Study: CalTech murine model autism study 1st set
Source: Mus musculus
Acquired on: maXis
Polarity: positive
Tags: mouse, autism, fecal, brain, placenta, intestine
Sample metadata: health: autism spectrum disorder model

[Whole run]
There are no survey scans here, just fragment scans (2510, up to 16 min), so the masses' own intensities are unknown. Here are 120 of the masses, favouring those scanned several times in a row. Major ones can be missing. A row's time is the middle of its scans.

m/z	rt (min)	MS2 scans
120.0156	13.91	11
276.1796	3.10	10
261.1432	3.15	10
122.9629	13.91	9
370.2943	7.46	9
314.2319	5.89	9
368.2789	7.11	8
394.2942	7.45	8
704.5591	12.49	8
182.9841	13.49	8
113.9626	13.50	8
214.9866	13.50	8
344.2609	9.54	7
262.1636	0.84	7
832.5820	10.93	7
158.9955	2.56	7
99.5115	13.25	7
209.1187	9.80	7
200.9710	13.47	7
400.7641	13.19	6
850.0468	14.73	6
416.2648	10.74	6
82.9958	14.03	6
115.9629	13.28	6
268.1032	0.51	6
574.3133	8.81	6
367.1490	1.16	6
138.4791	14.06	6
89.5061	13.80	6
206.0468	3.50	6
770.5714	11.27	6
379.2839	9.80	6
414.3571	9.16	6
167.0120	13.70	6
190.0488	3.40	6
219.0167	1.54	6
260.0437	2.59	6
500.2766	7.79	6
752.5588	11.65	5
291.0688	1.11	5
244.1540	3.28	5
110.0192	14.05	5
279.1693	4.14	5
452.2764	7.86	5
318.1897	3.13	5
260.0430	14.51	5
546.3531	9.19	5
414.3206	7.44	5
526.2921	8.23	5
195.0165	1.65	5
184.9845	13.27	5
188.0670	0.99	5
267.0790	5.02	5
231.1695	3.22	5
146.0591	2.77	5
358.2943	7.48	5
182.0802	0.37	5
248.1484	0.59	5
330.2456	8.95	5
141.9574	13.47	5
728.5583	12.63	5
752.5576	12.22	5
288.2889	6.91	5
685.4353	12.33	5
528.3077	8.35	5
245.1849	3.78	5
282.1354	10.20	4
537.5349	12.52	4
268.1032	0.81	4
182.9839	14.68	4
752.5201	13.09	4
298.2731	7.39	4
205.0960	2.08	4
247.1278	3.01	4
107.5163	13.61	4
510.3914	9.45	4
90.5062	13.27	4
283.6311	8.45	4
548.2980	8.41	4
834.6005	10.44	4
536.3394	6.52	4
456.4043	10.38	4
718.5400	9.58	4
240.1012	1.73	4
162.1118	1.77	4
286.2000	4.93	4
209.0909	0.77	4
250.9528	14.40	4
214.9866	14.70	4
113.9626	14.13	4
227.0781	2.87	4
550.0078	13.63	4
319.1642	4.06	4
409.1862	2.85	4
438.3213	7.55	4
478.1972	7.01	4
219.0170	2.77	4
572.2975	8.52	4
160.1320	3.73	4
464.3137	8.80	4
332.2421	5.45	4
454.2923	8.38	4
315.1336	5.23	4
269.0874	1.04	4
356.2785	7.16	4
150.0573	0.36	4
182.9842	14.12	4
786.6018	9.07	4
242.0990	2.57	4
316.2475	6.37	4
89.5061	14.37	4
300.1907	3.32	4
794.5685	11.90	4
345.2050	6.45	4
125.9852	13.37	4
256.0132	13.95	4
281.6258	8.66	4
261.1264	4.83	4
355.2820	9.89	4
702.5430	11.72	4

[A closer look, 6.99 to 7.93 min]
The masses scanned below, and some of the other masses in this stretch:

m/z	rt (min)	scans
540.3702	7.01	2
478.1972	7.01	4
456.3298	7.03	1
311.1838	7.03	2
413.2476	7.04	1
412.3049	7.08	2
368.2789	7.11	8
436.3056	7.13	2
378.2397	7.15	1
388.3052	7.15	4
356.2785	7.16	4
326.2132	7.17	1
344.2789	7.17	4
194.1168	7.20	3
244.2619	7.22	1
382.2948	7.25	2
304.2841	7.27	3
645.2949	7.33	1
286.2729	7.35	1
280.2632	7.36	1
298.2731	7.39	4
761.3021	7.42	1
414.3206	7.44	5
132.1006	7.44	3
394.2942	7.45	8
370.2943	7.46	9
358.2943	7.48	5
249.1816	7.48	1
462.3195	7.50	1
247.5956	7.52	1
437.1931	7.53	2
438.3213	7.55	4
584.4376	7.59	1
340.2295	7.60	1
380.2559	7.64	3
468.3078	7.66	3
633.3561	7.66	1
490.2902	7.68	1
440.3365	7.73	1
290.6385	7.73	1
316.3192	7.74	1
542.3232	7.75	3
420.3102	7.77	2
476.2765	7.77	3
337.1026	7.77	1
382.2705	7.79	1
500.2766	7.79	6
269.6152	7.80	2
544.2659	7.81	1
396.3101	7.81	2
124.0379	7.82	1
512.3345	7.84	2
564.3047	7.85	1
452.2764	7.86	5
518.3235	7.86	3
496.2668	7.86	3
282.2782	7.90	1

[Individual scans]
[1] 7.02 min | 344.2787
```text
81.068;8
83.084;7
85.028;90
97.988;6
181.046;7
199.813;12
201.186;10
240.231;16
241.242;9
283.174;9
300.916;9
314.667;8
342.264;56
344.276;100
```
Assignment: Ion formula C19H38NO4+; adduct and structure open. (p = 0.99). Likely class: Fatty Acyls.
Peaks: 83.084 = C6H11+; 85.028 = C4H5O2+; 240.231 = C15H30NO+; 344.276 = C19H38NO4+ precursor

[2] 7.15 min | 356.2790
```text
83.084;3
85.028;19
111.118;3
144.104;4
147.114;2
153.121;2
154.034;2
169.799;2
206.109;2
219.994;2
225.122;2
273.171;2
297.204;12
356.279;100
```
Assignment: Ion formula C20H38NO4+; adduct and structure open. (p = 0.91). Likely class: Fatty Acyls.
Peaks: 83.084 = C6H11+; 85.028 = C4H5O2+; 297.204 = C17H29O4+ (C3H9N lost); 356.279 = C20H38NO4+ precursor

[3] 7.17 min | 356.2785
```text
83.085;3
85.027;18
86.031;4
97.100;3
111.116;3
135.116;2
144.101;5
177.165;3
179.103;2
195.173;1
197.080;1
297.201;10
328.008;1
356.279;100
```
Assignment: Lipid: CAR 13:1 (C20H37NO4, [M+H]+).
Peaks: 83.085 = C6H11+; 85.027 = C4H5O2+; 97.100 = C7H13+; 111.116 = C8H15+; 135.116 = C10H15+; 144.101 = C7H14NO2+; 195.173 = C13H23O+; 356.279 = C20H38NO4+ precursor

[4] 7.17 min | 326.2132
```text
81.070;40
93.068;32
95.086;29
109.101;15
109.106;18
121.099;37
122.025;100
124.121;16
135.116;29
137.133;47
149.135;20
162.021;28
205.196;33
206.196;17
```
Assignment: Ion formula probably C18H32NO2S+. A better scan would help confirm this.

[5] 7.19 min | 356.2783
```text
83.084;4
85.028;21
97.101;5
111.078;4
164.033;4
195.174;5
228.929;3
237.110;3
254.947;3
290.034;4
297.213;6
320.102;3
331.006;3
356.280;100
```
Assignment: C20H38NO4+; most likely C20H37NO4 as [M+H]+. No structure assigned.

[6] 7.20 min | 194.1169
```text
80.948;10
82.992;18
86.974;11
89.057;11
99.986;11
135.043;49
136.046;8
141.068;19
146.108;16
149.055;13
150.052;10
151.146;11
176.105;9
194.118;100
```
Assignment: Losses from the precursor: H2O to 176.105, C3H9N to 135.043. Formula: undetermined. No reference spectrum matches.

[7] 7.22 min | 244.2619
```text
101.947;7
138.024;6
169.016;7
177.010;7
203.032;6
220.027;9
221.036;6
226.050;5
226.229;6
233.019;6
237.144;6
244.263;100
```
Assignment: Ion formula probably C15H34NO+. A better scan would help confirm this.

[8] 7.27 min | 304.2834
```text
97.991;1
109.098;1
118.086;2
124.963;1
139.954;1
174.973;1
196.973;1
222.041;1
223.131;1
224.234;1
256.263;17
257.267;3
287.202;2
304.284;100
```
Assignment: Ion formula probably C17H38NO3+. (p = 0.61).
Peaks: 118.086 = C5H12NO2+; 256.263 = C16H34NO+ (CH4O2 lost); 304.284 = C17H38NO3+ precursor

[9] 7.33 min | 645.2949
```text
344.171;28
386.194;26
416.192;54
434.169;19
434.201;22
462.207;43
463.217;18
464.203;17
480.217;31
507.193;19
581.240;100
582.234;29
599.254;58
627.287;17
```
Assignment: Losses from the precursor: C2H6O to 599.254. Tentative formulas, best first: C28H45N4O13+, score 0.14. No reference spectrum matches.

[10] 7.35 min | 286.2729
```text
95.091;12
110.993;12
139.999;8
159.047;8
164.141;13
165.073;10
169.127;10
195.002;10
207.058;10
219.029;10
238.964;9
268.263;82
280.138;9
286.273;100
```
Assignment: C17H36NO2+; most likely C17H35NO2 as [M+H]+. No structure assigned.

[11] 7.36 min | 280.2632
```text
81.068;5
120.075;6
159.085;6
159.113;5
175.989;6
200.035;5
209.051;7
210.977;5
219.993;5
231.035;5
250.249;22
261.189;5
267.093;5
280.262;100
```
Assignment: Ion formula probably C18H34NO+.

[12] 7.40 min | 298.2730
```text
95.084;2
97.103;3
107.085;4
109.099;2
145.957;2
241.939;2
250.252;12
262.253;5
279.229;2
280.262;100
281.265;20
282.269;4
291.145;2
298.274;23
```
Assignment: Ion formula C18H36NO2+; adduct and structure open. A better scan would help confirm this. (p = 0.97).
Peaks: 250.252 = C17H32N+ (CH4O2 lost); 262.253 = C18H32N+ (2 H2O lost); 280.262 = C18H34NO+ (H2O lost); 298.274 = C18H36NO2+ precursor

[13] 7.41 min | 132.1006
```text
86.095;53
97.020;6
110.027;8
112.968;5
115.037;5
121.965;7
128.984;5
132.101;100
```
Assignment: Ion formula probably C6H14NO2+. A better scan would help confirm this.

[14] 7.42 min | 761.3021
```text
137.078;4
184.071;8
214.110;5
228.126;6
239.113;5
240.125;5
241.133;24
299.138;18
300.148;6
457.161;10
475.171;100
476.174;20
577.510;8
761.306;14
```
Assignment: C39H45N4O12+; most likely C39H44N4O12 as [M+H]+. No structure assigned. (p = 0.83). Likely class: Tetrapyrroles and derivatives.
Peaks: 184.071 = C7H10N3O3+; 239.113 = C10H15N4O3+; 241.133 = C15H17N2O+; 299.138 = C17H19N2O3+; 300.148 = C20H18N3+; 761.306 = C39H45N4O12+ precursor
Possible structures for C39H44N4O12 [M+H]+ (probability): Bilirubin glucuronide, C=CC1=C(C)C(=Cc2[nH]c(Cc3[nH]c(C=C4NC(=O)C(C)=C4C=C)c(C)c3CCC(=O)O)c(CCC(=O)OC3OC(C(=O)O)C(O)C(O)C3O)c2C)NC1=O (0.22); mono(glucosyluronic acid)bilirubin, C=CC1=C(C)C(=Cc2[nH]c(Cc3[nH]c(C=C4NC(=O)C(C)=C4C=C)c(C)c3CCC(=O)OC3OC(C(=O)O)C(O)C(O)C3O)c(CCC(=O)O)c2C)NC1=O (0.13); C=CC1=C(C)C(=Cc2[nH]c(Cc3[nH]c(C=C4NC(=O)C(C)=C4C=C)c(C)c3CCC(=O)O)c(CCC(=O)OC3C(O)OC(C(=O)O)C(O)C3O)c2C)NC1=O (0.12); C=CC1=C(C)C(=Cc2[nH]c(Cc3[nH]c(C=C4NC(=O)C(C)=C4C=C)c(C)c3CCC(=O)OC3C(O)C(O)OC(C(=O)O)C3O)c(CCC(=O)O)c2C)NC1=O (0.04); C=CC1=C(C)C(=Cc2[nH]c(Cc3[nH]c(C=C4NC(=O)C(C)=C4C=C)c(C)c3CCC(=O)O)c(CCC(=O)OC3C(O)C(O)OC(C(=O)O)C3O)c2C)NC1=O (0.03); none of these (0.46)

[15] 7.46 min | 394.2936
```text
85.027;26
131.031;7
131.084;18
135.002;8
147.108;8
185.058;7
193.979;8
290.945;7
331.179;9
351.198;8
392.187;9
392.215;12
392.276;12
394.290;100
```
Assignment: Ion formula probably C23H40NO4+.

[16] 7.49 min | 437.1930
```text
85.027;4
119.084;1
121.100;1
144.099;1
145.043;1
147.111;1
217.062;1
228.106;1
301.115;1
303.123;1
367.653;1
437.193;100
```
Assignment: Ion formula probably C24H30NaO6+. This ion alone may not settle the call. (p = 0.89).
Peaks: 85.027 = C4H5O2+; 119.084 = C9H11+; 121.100 = C9H13+; 217.062 = C14H10NaO+; 303.123 = C17H19O5+; 437.193 = C24H30NaO6+ precursor

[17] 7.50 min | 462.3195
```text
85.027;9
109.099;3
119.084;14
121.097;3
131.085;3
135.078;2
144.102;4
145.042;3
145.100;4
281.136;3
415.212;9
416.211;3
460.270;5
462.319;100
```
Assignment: Ion formula probably C27H44NO5+.

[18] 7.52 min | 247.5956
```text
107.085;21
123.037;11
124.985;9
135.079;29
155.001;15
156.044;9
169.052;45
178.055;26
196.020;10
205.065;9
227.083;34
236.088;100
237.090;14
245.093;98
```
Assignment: Formula: undetermined. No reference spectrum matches.

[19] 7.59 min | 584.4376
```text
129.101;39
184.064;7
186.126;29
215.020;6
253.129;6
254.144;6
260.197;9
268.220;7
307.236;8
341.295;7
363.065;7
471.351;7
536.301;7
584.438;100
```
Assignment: Formula: undetermined. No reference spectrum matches.

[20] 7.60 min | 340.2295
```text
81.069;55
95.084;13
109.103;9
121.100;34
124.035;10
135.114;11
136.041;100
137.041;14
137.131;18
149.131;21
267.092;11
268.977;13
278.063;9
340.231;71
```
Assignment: Ion formula probably C19H34NO2S+. (p = 0.86).
Peaks: 81.069 = C6H9+; 95.084 = C7H11+; 121.100 = C9H13+; 136.041 = C4H10NO2S+; 137.131 = C10H17+; 149.131 = C11H17+; 340.231 = C19H34NO2S+ precursor
Possible structures for C19H33NO2S [M+H]+ (probability): S-[(2E,6E)-farnesyl]-cysteine methyl ester, COC(=O)C(N)CSCC=C(C)CCC=C(C)CCC=C(C)C (0.31); CC(C)=CCCC(C)=CCCC(C)=CCN(C)C(CS)C(=O)O (0.03); COC(=O)C(CS)NCC=C(C)CCC=C(C)CCC=C(C)C (0.03); none of these (0.63)

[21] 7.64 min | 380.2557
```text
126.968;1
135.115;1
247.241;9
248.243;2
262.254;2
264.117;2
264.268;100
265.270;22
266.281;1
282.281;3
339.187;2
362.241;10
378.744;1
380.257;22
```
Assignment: Ion formula C18H39NO5P+; adduct and structure open.

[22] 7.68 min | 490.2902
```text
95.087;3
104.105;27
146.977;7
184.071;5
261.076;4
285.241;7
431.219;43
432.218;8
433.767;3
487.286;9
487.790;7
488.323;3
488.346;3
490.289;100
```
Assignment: Ion formula C22H46NNaO7P+; adduct and structure open.

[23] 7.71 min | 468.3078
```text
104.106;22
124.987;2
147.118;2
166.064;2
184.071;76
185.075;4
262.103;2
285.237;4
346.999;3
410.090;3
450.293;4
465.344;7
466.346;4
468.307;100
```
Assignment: Fragments are those of a lysophosphatidylcholine. Mass fits LPC 14:0, C22H46NO7P, as [M+H]+. The spectrum gives chain length, not branching or attachment site.
Peaks: 104.106 = C5H14NO+; 184.071 = C5H15NO4P+; 450.293 = C22H45NO6P+ (H2O lost); 468.307 = C22H47NO7P+ precursor

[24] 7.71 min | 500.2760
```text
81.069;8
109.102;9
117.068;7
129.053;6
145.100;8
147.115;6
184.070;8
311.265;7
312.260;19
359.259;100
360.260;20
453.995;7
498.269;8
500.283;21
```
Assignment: Ion formula probably C25H43NO7P+. (p = 0.75). Likely class: Glycerophospholipids.
Peaks: 81.069 = C6H9+; 109.102 = C8H13+; 117.068 = C9H9+; 145.100 = C11H13+; 147.115 = C11H15+

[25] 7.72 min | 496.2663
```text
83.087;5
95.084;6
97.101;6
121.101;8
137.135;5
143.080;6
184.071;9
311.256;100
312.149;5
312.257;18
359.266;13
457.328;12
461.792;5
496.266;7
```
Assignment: Probably LPS 16:1, C22H42NO9P, as [M+H]+. (p = 0.75).
Peaks: 95.084 = C7H11+; 97.101 = C7H13+; 121.101 = C9H13+; 184.071 = C5H15NO4P+; 311.256 = C19H35O3+; 496.266 = C22H43NO9P+ precursor

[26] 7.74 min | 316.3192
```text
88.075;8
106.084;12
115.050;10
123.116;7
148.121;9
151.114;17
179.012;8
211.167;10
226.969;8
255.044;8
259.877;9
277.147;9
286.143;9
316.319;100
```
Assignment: Ion formula probably C19H42NO2+. A better scan would help confirm this.

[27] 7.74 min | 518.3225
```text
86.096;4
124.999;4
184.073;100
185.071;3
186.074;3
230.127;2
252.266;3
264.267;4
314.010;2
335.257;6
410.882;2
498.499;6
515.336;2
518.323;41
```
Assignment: Probably LPC 18:3, C26H48NO7P, as [M+H]+. (p = 0.80).
Peaks: 124.999 = C2H6O4P+; 184.073 = C5H15NO4P+; 335.257 = C21H35O3+; 518.323 = C26H49NO7P+ precursor

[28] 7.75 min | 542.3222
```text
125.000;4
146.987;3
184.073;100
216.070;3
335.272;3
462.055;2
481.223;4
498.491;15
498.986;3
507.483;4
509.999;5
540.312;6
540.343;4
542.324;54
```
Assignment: C28H49NO7P+; most likely C28H48NO7P as [M+H]+. No structure assigned. (p = 0.79). Likely class: Glycerophospholipids.
Peaks: 184.073 = C5H15NO4P+; 542.324 = C28H49NO7P+ precursor

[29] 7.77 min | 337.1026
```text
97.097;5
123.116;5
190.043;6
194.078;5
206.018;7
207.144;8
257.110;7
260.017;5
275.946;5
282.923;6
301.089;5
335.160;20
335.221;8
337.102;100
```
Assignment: Ion formula probably C18H18NaO5+. This ion alone may not settle the call.

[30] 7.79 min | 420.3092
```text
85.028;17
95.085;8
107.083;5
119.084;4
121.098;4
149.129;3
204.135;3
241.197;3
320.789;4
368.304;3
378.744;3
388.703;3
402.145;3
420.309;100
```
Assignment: Ion formula probably C25H42NO4+.

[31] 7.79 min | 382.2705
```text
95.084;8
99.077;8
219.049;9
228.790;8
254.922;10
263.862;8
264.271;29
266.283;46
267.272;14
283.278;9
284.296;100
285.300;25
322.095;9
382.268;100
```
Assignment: Ion formula C18H41NO5P+; adduct and structure open.

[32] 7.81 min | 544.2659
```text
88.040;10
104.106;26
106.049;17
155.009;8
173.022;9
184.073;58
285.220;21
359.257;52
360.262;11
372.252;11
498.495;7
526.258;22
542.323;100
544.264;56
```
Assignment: Ion formula probably C26H43NO9P+. (p = 0.78). Likely class: Glycerophospholipids.
Peaks: 88.040 = C3H6NO2+; 104.106 = C5H14NO+; 106.049 = C3H8NO3+; 155.009 = C3H8O5P+; 184.073 = C5H15NO4P+; 285.220 = C20H29O+; 359.257 = C23H35O3+; 372.252 = C23H34NO3+; 526.258 = C26H41NO8P+ (H2O lost); 544.264 = C26H43NO9P+ precursor

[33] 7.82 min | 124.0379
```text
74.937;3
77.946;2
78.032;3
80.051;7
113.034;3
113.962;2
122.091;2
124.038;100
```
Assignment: Ion formula probably C6H6NO2+. A better scan would help confirm this.

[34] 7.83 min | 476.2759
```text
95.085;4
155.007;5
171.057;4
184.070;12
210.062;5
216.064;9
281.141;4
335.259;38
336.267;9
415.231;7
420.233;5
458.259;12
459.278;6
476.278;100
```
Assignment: Ion formula probably C23H43NO7P+. (p = 0.88). Likely class: Glycerophospholipids.
Peaks: 95.085 = C7H11+; 216.064 = C12H10NO3+; 335.259 = C21H35O3+; 336.267 = C17H39NO3P+; 476.278 = C23H43NO7P+ precursor

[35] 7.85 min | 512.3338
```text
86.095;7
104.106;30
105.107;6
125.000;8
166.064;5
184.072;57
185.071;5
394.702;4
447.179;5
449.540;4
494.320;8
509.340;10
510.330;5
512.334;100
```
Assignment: C24H51NO8P+; most likely C24H50NO8P as [M+H]+. No structure assigned. (p = 0.79). Likely class: Glycerophospholipids.
Peaks: 86.095 = C5H12N+; 104.106 = C5H14NO+; 125.000 = C2H6O4P+; 166.064 = C12H8N+; 184.072 = C5H15NO4P+; 494.320 = C24H49NO7P+ (H2O lost)

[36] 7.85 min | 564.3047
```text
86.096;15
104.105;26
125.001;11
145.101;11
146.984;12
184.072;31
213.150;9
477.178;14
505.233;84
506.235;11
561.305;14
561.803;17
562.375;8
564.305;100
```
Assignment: Probably LPC 20:5, C28H48NO7P, as [M+Na]+. (p = 0.81).
Peaks: 86.096 = C5H12N+; 145.101 = C11H13+; 146.984 = C4H4O4P+; 505.233 = C25H39NaO7P+ (C3H9N lost); 564.305 = C28H48NNaO7P+ precursor

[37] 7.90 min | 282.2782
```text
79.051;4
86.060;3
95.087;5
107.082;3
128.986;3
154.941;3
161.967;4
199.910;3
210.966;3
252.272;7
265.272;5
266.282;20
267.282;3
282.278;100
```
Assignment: Ion formula probably C18H36NO+.

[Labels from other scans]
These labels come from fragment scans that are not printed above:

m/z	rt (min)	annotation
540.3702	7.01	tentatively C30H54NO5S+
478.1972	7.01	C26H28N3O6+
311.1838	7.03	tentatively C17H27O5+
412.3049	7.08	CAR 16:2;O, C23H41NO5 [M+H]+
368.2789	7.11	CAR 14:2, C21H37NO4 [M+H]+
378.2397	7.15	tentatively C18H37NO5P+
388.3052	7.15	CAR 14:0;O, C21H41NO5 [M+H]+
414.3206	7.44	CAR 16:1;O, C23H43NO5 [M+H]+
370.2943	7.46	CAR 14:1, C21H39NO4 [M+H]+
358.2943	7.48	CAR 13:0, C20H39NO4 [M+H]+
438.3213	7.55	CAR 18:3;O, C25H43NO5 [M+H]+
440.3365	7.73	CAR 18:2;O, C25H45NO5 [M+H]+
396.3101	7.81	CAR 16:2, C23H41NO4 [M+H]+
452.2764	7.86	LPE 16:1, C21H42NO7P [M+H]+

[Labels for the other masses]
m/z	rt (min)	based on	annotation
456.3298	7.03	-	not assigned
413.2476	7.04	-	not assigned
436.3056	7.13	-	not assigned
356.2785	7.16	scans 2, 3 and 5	CAR 13:1, C20H37NO4 [M+H]+
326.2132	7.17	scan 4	tentatively C18H32NO2S+
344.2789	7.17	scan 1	C19H38NO4+
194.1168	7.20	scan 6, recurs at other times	not assigned (perhaps background, or a peak's tail)
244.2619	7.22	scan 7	tentatively C15H34NO+
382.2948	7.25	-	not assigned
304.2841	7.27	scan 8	tentatively C17H38NO3+
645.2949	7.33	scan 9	not assigned
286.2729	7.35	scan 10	probably C17H35NO2 [M+H]+
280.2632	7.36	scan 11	tentatively C18H34NO+
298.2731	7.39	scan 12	probably C18H36NO2+
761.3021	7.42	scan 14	probably C39H44N4O12 [M+H]+
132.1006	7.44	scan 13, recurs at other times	tentatively C6H14NO2+ (perhaps background, or a peak's tail)
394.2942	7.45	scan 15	tentatively C23H40NO4+
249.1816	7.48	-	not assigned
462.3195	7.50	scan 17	tentatively C27H44NO5+
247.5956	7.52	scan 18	not assigned
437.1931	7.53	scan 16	tentatively C24H30NaO6+
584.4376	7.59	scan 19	not assigned
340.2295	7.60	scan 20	tentatively C19H34NO2S+
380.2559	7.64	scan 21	probably C18H39NO5P+
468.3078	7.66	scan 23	LPC 14:0, C22H46NO7P [M+H]+
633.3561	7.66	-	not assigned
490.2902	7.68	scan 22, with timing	probably [M+Na]+ of the molecule that gives 468.3078 (LPC 14:0)
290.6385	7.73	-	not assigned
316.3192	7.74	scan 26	tentatively C19H42NO2+
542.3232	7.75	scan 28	probably C28H48NO7P [M+H]+
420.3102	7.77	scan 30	tentatively C25H42NO4+
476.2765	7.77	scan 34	tentatively C23H43NO7P+
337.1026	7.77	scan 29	tentatively C18H18NaO5+
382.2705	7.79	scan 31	probably C18H41NO5P+
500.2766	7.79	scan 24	tentatively C25H43NO7P+
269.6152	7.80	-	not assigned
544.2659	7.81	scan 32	tentatively C26H43NO9P+
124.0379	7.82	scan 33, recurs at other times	tentatively C6H6NO2+ (perhaps background, or a peak's tail)
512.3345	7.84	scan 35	probably C24H50NO8P [M+H]+
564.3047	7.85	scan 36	likely LPC 20:5, C28H48NO7P [M+Na]+
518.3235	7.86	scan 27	likely LPC 18:3, C26H48NO7P [M+H]+
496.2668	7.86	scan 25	likely LPS 16:1, C22H42NO9P [M+H]+
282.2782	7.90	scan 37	tentatively C18H36NO+

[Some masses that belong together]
- At 7.66 min, 2 masses probably come from one molecule, LPC 14:0 (C22H46NO7P): 468.3078 [M+H]+ and 490.2902 [M+Na]+.